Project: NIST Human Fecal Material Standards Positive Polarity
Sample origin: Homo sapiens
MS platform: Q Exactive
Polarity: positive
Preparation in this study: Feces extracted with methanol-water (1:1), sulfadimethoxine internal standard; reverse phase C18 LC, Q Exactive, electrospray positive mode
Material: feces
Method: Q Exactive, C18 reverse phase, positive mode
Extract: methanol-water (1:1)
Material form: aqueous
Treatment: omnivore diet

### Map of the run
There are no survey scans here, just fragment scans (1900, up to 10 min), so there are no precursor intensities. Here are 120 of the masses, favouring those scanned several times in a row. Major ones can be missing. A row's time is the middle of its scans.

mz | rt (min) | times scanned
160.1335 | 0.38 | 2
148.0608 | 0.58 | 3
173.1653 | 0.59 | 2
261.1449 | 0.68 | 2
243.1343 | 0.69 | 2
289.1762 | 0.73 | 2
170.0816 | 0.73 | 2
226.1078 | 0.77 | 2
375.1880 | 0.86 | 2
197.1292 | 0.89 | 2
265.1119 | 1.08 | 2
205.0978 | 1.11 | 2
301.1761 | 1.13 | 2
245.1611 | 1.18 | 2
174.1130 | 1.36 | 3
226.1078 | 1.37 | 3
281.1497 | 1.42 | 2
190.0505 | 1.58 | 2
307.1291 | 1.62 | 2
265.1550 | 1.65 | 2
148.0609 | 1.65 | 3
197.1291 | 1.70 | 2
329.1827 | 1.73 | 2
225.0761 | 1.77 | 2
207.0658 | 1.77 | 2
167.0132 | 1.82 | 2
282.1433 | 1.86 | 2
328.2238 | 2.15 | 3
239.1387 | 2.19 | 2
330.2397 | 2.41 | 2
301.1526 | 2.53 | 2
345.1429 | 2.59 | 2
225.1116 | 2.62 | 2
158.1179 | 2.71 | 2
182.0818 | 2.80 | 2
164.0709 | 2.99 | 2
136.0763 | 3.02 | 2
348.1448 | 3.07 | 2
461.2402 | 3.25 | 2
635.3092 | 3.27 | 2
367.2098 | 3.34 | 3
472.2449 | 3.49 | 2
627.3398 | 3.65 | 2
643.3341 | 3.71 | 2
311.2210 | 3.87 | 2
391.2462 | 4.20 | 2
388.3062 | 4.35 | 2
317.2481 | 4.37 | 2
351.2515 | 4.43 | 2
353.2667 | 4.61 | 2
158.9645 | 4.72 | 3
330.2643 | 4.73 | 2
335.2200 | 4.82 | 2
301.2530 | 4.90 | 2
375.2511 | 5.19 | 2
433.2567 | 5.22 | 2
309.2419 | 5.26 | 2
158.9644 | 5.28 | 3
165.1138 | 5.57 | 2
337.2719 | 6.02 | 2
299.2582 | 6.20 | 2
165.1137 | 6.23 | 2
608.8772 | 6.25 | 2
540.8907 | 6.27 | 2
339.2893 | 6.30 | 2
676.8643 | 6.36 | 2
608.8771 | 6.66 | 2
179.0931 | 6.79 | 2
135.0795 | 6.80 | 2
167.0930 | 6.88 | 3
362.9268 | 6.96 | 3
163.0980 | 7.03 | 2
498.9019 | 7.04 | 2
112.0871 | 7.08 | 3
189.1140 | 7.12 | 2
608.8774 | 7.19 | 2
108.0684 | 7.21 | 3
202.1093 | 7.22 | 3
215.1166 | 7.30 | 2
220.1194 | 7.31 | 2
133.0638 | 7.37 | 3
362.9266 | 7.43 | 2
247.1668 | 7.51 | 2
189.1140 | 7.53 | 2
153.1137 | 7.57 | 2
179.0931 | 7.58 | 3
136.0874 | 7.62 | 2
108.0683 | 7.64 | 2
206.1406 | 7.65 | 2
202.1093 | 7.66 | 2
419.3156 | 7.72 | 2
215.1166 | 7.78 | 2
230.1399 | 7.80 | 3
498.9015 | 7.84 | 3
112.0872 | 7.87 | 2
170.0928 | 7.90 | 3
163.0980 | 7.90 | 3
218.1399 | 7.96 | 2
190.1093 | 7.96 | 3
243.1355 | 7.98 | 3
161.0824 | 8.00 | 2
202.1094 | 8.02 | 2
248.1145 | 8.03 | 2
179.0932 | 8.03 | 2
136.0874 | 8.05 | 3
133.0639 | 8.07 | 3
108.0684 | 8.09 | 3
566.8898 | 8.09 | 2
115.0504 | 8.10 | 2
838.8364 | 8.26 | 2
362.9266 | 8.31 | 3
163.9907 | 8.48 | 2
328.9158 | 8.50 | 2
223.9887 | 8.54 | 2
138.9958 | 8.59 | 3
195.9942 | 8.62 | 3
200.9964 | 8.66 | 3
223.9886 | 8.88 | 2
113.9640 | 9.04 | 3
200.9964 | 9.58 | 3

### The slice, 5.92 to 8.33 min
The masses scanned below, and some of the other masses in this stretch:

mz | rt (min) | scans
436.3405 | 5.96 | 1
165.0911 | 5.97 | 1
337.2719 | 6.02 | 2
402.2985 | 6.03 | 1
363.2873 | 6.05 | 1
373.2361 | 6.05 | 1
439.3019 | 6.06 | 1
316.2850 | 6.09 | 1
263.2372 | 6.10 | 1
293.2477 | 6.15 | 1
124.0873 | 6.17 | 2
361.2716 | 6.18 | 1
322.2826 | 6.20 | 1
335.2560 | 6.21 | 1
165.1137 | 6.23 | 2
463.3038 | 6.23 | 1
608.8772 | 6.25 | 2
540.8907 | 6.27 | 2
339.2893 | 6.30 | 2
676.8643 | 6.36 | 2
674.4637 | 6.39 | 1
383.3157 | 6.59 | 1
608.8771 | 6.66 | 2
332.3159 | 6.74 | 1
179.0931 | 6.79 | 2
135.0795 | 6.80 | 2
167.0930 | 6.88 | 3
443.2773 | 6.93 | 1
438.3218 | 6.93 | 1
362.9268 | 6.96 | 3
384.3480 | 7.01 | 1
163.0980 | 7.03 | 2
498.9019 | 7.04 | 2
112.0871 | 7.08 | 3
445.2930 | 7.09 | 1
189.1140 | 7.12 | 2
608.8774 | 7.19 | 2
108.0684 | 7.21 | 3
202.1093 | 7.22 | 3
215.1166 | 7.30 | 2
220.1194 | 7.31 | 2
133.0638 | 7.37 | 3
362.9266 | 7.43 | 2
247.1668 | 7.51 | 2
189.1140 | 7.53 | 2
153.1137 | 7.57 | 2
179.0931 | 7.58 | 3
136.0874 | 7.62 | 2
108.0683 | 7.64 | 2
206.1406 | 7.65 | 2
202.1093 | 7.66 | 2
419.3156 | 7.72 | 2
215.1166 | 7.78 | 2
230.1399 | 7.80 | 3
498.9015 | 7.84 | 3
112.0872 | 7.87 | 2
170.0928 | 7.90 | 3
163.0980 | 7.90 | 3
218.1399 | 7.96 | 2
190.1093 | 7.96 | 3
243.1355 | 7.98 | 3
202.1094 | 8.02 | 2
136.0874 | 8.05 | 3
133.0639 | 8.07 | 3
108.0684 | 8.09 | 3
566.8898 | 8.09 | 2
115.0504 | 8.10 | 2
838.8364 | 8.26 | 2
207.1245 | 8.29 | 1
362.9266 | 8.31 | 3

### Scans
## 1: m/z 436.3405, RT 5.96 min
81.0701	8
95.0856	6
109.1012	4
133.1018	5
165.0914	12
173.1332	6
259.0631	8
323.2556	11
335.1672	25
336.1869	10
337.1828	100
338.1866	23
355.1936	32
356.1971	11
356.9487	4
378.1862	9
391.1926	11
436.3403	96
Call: Best ion formula, uncertain: C24H47NNaO4+. Much of the strong signal is not assigned to this ion.

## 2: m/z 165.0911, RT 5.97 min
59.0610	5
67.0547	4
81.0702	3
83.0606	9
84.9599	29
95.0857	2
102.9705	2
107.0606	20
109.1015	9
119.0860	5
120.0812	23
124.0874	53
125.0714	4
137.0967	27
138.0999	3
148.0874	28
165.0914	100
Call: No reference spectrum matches. No formula scored well. Mass differences fit CO to 137.0967. Small ions: 148.0874 C8H10N3+, 137.0967 C9H13O+, 125.0714 C6H9N2O+, 124.0874 C6H10N3+, 120.0812 C8H10N+, 119.0860 C9H11+, 109.1015 C8H13+, 107.0606 C6H7N2+, 81.0702 C6H9+, 67.0547 C5H7+, 59.0610 C2H7N2+. Often a marker: 120.0812 (phenylalanine immonium); isomers are possible.

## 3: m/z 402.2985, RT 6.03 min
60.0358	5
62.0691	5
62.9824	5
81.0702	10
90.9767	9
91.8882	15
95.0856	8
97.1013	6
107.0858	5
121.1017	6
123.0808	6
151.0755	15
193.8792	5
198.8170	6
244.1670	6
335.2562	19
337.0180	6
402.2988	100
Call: Best ion formula, uncertain: C23H41NNaO3+. Another ion of the same compound would help confirm this. Estimated probability 0.54.
Peaks:
- 81.0702: C6H9+
- 95.0856: C7H11+
- 97.1013: C7H13+
- 107.0858: C8H11+
- 121.1017: C9H13+
- 123.0808: C8H11O+
- 151.0755: C9H11O2+
- 244.1670: C14H23NNaO+ (C9H18O2 lost)
- 335.2562: C19H36NaO3+ (C4H5N lost)
- 402.2988: precursor

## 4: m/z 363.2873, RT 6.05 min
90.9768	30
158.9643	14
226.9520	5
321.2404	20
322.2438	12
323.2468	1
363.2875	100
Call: Ion C21H40NaO3+, likely [M+Na]+ of C21H40O3; structure open.

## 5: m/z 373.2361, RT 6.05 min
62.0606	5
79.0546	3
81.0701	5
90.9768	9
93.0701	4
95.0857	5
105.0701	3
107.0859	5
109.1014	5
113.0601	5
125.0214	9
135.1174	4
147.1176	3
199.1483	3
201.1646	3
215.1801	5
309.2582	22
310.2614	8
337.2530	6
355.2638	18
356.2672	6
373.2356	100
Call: Best ion formula, uncertain: C21H34NaO4+. A better scan would help confirm this.

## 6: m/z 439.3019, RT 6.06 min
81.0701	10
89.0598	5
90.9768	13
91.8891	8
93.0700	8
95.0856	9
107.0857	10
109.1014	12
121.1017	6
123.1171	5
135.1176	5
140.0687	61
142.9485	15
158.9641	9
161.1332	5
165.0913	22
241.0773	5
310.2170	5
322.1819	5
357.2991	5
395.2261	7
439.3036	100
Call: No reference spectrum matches. No formula scored well. Small ions: 161.1332 C12H17+, 135.1176 C10H15+, 123.1171 C9H15+, 121.1017 C9H13+, 109.1014 C8H13+, 107.0857 C8H11+, 95.0856 C7H11+, 93.0700 C7H9+, 89.0598 C4H9O2+, 81.0701 C6H9+.

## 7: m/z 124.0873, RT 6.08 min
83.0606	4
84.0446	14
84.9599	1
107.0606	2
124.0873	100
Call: Best ion formula, uncertain: C6H10N3+.

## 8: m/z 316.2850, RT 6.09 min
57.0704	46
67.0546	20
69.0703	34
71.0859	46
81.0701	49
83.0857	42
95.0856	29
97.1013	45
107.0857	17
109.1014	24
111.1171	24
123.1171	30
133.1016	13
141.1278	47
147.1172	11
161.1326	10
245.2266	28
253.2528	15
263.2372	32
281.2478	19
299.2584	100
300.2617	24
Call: Level 3: related to the [M+NH4]+ ion of Nephromopsic acid, CCCCCCCCCCCCCC1OC(=O)C(C)C1C(=O)O, with -CO (-27.9949 Da). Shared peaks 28, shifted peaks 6. Ion C18H38NO3+, neutral C18H34O3. The scaffold is a hypothesis.
Peaks:
- 57.0704: C4H9+
- 67.0546: C5H7+
- 69.0703: C5H9+
- 71.0859: C5H11+
- 81.0701: C6H9+
- 83.0857: C6H11+
- 95.0856: C7H11+
- 97.1013: C7H13+
- 107.0857: C8H11+
- 109.1014: C8H13+
- 111.1171: C8H15+
- 123.1171: C9H15+
- 133.1016: C10H13+
- 147.1172: C11H15+
- 161.1326: C12H17+
- 245.2266: C18H29+
- 253.2528: C17H33O+ (CH5NO2 lost)
- 263.2372: C18H31O+ (2 H2O + NH3 lost)
- 281.2478: C18H33O2+ (H2O + NH3 lost)
- 299.2584: C18H35O3+ (NH3 lost)

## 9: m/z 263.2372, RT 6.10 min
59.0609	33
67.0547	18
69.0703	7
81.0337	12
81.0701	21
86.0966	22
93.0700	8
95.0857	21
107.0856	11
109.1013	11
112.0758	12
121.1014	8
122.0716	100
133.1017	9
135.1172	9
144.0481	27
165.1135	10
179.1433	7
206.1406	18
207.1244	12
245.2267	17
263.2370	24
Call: Appears at about the same time as scan 8, and together they fit one molecule, C18H34O3, as [M+NH4]+ there and [M+H-2H2O]+ here. Going by this scan only: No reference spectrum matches. No formula scored well. Mass differences fit H2O to 245.2267. Small ions: 135.1172 C10H15+, 133.1017 C10H13+, 121.1014 C9H13+, 109.1013 C8H13+, 107.0856 C8H11+, 95.0857 C7H11+, 93.0700 C7H9+, 81.0701 C6H9+, 81.0337 C5H5O+, 69.0703 C5H9+, 67.0547 C5H7+, 59.0609 C2H7N2+.

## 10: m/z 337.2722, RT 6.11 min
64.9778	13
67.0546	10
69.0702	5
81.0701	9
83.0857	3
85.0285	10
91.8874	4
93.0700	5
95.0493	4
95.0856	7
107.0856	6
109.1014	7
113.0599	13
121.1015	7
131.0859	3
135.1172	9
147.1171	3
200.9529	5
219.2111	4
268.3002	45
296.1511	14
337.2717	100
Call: Best ion formula, uncertain: C19H38NaO3+. Estimated probability 0.74.
Peaks:
- 67.0546: C5H7+
- 69.0702: C5H9+
- 81.0701: C6H9+
- 83.0857: C6H11+
- 85.0285: C4H5O2+
- 93.0700: C7H9+
- 95.0493: C6H7O+
- 95.0856: C7H11+
- 107.0856: C8H11+
- 109.1014: C8H13+
- 113.0599: C6H9O2+
- 121.1015: C9H13+
- 135.1172: C10H15+
- 147.1171: C11H15+
- 219.2111: C16H27+
- 337.2717: precursor

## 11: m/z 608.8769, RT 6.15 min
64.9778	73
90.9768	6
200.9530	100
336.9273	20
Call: Reads as inorganic or metal-containing ion. Estimated probability 0.80.

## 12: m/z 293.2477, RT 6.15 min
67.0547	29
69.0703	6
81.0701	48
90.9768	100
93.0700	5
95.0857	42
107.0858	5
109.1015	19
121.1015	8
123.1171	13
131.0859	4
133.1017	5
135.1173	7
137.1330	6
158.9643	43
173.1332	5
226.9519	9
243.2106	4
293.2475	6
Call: The ion is C19H33O2+. Estimated probability 1.00.
Peaks:
- 67.0547: C5H7+
- 69.0703: C5H9+
- 81.0701: C6H9+
- 93.0700: C7H9+
- 95.0857: C7H11+ (C12H22O2 lost)
- 107.0858: C8H11+ (C11H22O2 lost)
- 109.1015: C8H13+ (C11H20O2 lost)
- 121.1015: C9H13+ (C10H20O2 lost)
- 123.1171: C9H15+ (C10H18O2 lost)
- 131.0859: C10H11+
- 133.1017: C10H13+ (C9H20O2 lost)
- 135.1173: C10H15+ (C9H18O2 lost)
- 137.1330: C10H17+ (C9H16O2 lost)
- 243.2106: C18H27+
- 293.2475: precursor

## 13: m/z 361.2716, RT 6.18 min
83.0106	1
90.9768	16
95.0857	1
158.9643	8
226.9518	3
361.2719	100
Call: The ion is C21H38NaO3+. Another ion of the same compound would help confirm this.

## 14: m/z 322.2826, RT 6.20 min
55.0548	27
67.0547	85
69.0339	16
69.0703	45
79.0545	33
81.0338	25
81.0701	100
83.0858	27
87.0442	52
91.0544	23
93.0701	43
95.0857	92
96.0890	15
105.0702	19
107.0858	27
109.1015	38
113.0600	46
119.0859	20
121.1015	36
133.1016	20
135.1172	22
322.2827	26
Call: Best ion formula, uncertain: C21H37O2+. What was isolated is the M+1 isotope of that ion. Estimated probability 0.89.

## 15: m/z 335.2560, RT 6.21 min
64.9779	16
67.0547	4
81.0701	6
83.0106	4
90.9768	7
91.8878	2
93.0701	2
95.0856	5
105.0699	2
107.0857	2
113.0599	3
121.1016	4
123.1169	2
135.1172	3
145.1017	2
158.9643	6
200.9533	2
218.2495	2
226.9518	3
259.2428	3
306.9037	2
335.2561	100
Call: Best ion formula, uncertain: C19H36NaO3+. Estimated probability 0.68.
Peaks:
- 67.0547: C5H7+
- 81.0701: C6H9+
- 83.0106: C2H4NaO2+
- 93.0701: C7H9+
- 95.0856: C7H11+
- 105.0699: C8H9+
- 107.0857: C8H11+
- 113.0599: C6H9O2+
- 121.1016: C9H13+
- 123.1169: C9H15+
- 135.1172: C10H15+
- 145.1017: C11H13+
- 259.2428: C19H31+
- 335.2561: precursor

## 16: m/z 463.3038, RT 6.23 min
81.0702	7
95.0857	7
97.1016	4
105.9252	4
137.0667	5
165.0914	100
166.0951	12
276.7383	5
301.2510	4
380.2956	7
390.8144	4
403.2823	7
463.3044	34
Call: Ion C25H44NaO6+, likely [M+Na]+ of C25H44O6; structure open. Another ion of the same compound would help confirm this. Estimated probability 0.91.
Peaks:
- 81.0702: C6H9+
- 95.0857: C7H11+
- 97.1016: C7H13+
- 165.0914: C10H13O2+
- 301.2510: C19H34NaO+ (C6H10O5 lost)
- 403.2823: C23H40NaO4+ (C2H4O2 lost)
- 463.3044: precursor

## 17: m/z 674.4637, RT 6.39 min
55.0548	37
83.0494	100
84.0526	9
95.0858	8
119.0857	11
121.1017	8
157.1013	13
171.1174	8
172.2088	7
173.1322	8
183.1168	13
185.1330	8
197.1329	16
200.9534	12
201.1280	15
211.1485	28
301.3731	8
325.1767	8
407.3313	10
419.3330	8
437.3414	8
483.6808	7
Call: Ion C39H64NO8+, likely [M+NH4]+ of C39H60O8; structure open. Estimated probability 0.95.
Peaks:
- 55.0548: C4H7+
- 83.0494: C5H7O+
- 95.0858: C7H11+
- 119.0857: C9H11+
- 121.1017: C9H13+
- 157.1013: C12H13+
- 171.1174: C13H15+
- 173.1322: C13H17+
- 183.1168: C14H15+
- 185.1330: C14H17+
- 197.1329: C15H17+
- 201.1280: C14H17O+
- 211.1485: C16H19+
- 407.3313: C29H43O+
- 419.3330: C30H43O+
- 437.3414: C30H45O2+
Structure candidates for C39H60O8 [M+NH4]+, most likely first:
- CC=CC(=O)OCC12C(O)CC3(C)C(=CCC4C5(C)CCC(O)C(C)(COC(=O)C(C)=CC)C5CCC43C)C1CC(C)(C)C(O)C2O 6%
- CC=C(C)C(=O)OC1C(O)C(C)(C)CC2C3=CCC4C5(C)CCC(O)C(C)(C)C5CCC4(C)C3(C)CC(OC(C)=O)C21COC(C)=O 5%
- CC=C(C)C(=O)OC1C(OC(C)=O)C2(CO)C(OC(C)=O)CC3(C)C(=CCC4C5(C)CCC(O)C(C)(C)C5CCC43C)C2CC1(C)C (in silico) 5%
- CC=C(C)C(=O)OC1C(OC(=O)C(C)=CC)C2(CO)C(CC1(C)C)C1=CCC3C4(C)CCC(O)C(C)C4CCC3(C)C1(C)C(O)C2O 3%
- other 81%

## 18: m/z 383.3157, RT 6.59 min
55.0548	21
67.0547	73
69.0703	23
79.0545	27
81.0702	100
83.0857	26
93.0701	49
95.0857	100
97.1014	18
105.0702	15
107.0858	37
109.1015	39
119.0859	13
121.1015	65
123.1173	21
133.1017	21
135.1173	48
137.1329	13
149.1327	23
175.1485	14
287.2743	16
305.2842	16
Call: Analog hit: Avocadyne Acetate | C#CCCCCCCCCCCCC(O)CC(O)COC(C)=O | [M+H]+ | delta +56.0626 | +C4H8. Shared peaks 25, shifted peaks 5. That gives C23H42O4 ([M+H]+). Reads as C4H8 more (longer chain). The scaffold is a hypothesis.
Peaks:
- 55.0548: C4H7+
- 67.0547: C5H7+
- 69.0703: C5H9+
- 79.0545: C6H7+
- 81.0702: C6H9+
- 83.0857: C6H11+
- 93.0701: C7H9+
- 95.0857: C7H11+
- 97.1014: C7H13+
- 105.0702: C8H9+
- 107.0858: C8H11+
- 109.1015: C8H13+
- 119.0859: C9H11+
- 121.1015: C9H13+
- 123.1173: C9H15+
- 133.1017: C10H13+
- 135.1173: C10H15+
- 137.1329: C10H17+
- 149.1327: C11H17+
- 175.1485: C13H19+

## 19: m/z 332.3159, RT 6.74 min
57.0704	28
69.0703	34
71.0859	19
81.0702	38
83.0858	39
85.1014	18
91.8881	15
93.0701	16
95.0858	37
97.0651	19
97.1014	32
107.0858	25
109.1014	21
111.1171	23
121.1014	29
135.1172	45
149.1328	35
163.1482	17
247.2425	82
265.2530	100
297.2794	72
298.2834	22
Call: The ion is C19H42NO3+. Estimated probability 0.98.
Peaks:
- 57.0704: C4H9+
- 69.0703: C5H9+
- 71.0859: C5H11+
- 81.0702: C6H9+
- 83.0858: C6H11+
- 85.1014: C6H13+
- 93.0701: C7H9+
- 95.0858: C7H11+
- 97.0651: C6H9O+
- 97.1014: C7H13+
- 107.0858: C8H11+
- 109.1014: C8H13+
- 111.1171: C8H15+
- 121.1014: C9H13+
- 135.1172: C10H15+
- 149.1328: C11H17+
- 163.1482: C12H19+
- 247.2425: C18H31+
- 265.2530: C18H33O+
- 297.2794: C19H37O2+ (H2O + NH3 lost)

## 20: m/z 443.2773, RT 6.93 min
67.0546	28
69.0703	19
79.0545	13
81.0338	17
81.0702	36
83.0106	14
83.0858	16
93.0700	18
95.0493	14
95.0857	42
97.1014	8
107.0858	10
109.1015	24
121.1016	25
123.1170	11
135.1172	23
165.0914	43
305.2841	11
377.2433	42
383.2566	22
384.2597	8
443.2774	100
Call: Ion C25H40NaO5+, likely [M+Na]+ of C25H40O5; structure open. Estimated probability 0.97.
Peaks:
- 67.0546: C5H7+
- 69.0703: C5H9+
- 79.0545: C6H7+
- 81.0338: C5H5O+
- 81.0702: C6H9+
- 83.0106: C2H4NaO2+
- 83.0858: C6H11+
- 93.0700: C7H9+
- 95.0493: C6H7O+
- 95.0857: C7H11+
- 97.1014: C7H13+
- 107.0858: C8H11+
- 109.1015: C8H13+
- 121.1016: C9H13+
- 123.1170: C9H15+
- 135.1172: C10H15+
- 165.0914: C10H13O2+
- 305.2841: C21H37O+ (C4H3NaO4 lost)
- 383.2566: C23H36NaO3+ (C2H4O2 lost)
- 443.2774: precursor

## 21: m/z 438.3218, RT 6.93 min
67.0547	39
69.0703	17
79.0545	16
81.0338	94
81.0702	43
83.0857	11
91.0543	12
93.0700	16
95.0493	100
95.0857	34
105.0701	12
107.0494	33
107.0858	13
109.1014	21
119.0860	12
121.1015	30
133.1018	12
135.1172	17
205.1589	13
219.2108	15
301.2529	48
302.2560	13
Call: Elutes with scan 20, and the two masses fit one molecule, C25H40O5, as [M+Na]+ there and [M+NH4]+ here. That would make the ion C25H44NO5+.
Peaks:
- 67.0547: C5H7+
- 69.0703: C5H9+
- 79.0545: C6H7+
- 81.0338: C5H5O+
- 81.0702: C6H9+
- 83.0857: C6H11+
- 91.0543: C7H7+
- 93.0700: C7H9+
- 95.0493: C6H7O+
- 95.0857: C7H11+
- 105.0701: C8H9+
- 107.0494: C7H7O+
- 107.0858: C8H11+
- 109.1014: C8H13+
- 119.0860: C9H11+
- 121.1015: C9H13+
- 133.1018: C10H13+
- 135.1172: C10H15+
- 205.1589: C14H21O+
- 219.2108: C16H27+
- 301.2529: C21H33O+ (C4H11NO4 lost)

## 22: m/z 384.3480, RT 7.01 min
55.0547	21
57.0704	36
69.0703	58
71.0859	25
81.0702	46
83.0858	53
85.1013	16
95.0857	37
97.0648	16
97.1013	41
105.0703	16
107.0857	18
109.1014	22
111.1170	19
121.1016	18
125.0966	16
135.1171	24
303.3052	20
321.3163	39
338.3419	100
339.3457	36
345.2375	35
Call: Ion C23H46NO3+, likely [M+H]+ of C23H45NO3; structure open. Estimated probability 0.96.
Peaks:
- 55.0547: C4H7+
- 57.0704: C4H9+
- 69.0703: C5H9+
- 71.0859: C5H11+
- 81.0702: C6H9+
- 83.0858: C6H11+
- 85.1013: C6H13+
- 95.0857: C7H11+
- 97.0648: C6H9O+
- 97.1013: C7H13+
- 105.0703: C8H9+
- 107.0857: C8H11+
- 109.1014: C8H13+
- 111.1170: C8H15+
- 121.1016: C9H13+
- 125.0966: C8H13O+
- 135.1171: C10H15+
- 303.3052: C22H39+
- 321.3163: C22H41O+ (CH5NO2 lost)
- 338.3419: C22H44NO+ (CH2O2 lost)

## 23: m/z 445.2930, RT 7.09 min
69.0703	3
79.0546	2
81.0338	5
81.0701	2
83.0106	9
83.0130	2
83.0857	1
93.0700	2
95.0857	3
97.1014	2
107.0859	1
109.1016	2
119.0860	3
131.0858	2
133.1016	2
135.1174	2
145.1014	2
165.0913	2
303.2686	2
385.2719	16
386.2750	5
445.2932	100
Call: Ion C25H42NaO5+, likely [M+Na]+ of C25H42O5; structure open. Estimated probability 0.96.
Peaks:
- 69.0703: C5H9+
- 79.0546: C6H7+
- 81.0338: C5H5O+
- 81.0701: C6H9+
- 83.0106: C2H4NaO2+
- 83.0130: C4H3O2+
- 83.0857: C6H11+
- 93.0700: C7H9+
- 95.0857: C7H11+
- 97.1014: C7H13+
- 107.0859: C8H11+
- 109.1016: C8H13+
- 119.0860: C9H11+
- 131.0858: C10H11+
- 133.1016: C10H13+
- 135.1174: C10H15+
- 145.1014: C11H13+
- 165.0913: C10H13O2+
- 303.2686: C21H35O+ (C4H7NaO4 lost)
- 385.2719: C23H38NaO3+ (C2H4O2 lost)
- 445.2932: precursor
Structure candidates for C25H42O5 [M+Na]+, most likely first:
- CCCCCC=CCC=CCCCCCCCC(=O)CC(COC(C)=O)OC(C)=O 6%
- CCCCCCCC=CCCCCCCCC=C1CC(CO)(COC(C)=O)OC1=O 5%
- other 89%

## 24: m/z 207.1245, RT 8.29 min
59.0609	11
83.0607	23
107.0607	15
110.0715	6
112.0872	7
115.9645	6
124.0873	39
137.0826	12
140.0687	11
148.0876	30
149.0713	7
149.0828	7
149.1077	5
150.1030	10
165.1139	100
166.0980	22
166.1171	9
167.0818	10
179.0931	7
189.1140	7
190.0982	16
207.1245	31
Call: The ion is C10H15N4O+. Estimated probability 0.99.
Peaks:
- 59.0609: C2H7N2+ (C8H8N2O lost)
- 83.0607: C4H7N2+ (C6H8N2O lost)
- 107.0607: C6H7N2+ (C4H8N2O lost)
- 110.0715: C5H8N3+ (C5H7NO lost)
- 112.0872: C5H10N3+ (C5H5NO lost)
- 124.0873: C6H10N3+ (C4H5NO lost)
- 137.0826: C6H9N4+ (C4H6O lost)
- 140.0687: C5H8N4O+•
- 148.0876: C8H10N3+ (C2H5NO lost)
- 149.0713: C8H9N2O+ (C2H6N2 lost)
- 149.0828: C7H9N4+ (C3H6O lost)
- 149.1077: C9H13N2+ (CH2N2O lost)
- 150.1030: C8H12N3+ (C2H3NO lost)
- 165.1139: C8H13N4+ (C2H2O lost)
- 166.0980: C8H12N3O+ (C2H3N lost)
- 179.0931: C8H11N4O+ (C2H4 lost)
- 189.1140: C10H13N4+ (H2O lost)
- 190.0982: C10H12N3O+ (NH3 lost)
- 207.1245: precursor

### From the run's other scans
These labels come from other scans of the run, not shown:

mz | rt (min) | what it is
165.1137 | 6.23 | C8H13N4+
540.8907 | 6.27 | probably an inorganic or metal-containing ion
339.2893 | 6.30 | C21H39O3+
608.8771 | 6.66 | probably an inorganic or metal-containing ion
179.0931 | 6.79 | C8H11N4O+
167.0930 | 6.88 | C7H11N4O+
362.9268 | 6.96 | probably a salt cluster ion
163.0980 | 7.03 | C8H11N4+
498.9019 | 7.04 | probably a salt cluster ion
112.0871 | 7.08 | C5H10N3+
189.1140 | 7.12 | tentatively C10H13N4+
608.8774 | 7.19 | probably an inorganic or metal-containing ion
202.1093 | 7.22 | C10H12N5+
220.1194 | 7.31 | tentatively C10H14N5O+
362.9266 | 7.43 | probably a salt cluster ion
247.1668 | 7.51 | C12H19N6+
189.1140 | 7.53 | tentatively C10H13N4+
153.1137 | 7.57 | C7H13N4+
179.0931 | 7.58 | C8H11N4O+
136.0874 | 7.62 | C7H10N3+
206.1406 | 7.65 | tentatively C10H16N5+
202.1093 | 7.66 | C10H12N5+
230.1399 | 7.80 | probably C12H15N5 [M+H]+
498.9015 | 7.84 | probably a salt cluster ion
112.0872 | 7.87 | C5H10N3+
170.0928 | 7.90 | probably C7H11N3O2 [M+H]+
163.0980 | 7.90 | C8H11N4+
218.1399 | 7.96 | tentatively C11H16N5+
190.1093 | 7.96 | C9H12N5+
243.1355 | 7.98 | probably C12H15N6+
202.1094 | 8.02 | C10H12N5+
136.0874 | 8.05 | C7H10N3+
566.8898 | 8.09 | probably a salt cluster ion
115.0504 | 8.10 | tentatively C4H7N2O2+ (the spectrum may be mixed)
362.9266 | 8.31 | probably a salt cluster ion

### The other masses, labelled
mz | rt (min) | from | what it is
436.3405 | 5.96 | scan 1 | tentatively C24H47NNaO4+ (the spectrum may be mixed)
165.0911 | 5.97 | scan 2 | unknown
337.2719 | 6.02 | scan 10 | tentatively C19H38NaO3+
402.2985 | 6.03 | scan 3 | tentatively C23H41NNaO3+
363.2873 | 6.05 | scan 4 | probably C21H40O3 [M+Na]+
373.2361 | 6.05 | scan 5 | tentatively C21H34NaO4+
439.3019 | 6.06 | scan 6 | unknown
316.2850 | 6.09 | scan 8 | probably C18H34O3 [M+NH4]+
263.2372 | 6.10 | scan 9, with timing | probably [M+H-2H2O]+ of the molecule that gives 316.2850 (C18H34O3)
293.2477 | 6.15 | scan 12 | C19H33O2+
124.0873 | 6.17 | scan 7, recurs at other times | tentatively C6H10N3+ (perhaps background, or a peak's tail)
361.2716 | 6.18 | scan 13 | probably C21H38NaO3+
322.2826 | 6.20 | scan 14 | perhaps an isotope peak of C21H37O2+
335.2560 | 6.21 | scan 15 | tentatively C19H36NaO3+
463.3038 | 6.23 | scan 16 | probably C25H44O6 [M+Na]+
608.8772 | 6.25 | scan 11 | probably an inorganic or metal-containing ion
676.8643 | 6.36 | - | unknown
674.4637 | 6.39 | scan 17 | probably C39H60O8 [M+NH4]+
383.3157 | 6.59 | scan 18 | probably C23H42O4 [M+H]+
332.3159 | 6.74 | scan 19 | C19H42NO3+
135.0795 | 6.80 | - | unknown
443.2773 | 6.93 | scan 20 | probably C25H40O5 [M+Na]+
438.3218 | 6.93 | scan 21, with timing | probably [M+NH4]+ of the molecule that gives 443.2773 (C25H40O5)
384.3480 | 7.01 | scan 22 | probably C23H45NO3 [M+H]+
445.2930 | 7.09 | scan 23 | probably C25H42O5 [M+Na]+
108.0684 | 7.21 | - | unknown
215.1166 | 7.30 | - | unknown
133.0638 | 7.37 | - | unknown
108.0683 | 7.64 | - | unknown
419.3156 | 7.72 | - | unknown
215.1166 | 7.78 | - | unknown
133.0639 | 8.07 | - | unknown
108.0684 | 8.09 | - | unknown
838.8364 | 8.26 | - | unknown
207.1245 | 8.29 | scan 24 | C10H15N4O+

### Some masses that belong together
- At 6.09 min, 2 masses probably come from one molecule, C18H34O3: 316.2850 [M+NH4]+ and 263.2372 [M+H-2H2O]+.
- At 6.93 min, 2 masses probably come from one molecule, C25H40O5: 443.2773 [M+Na]+ and 438.3218 [M+NH4]+.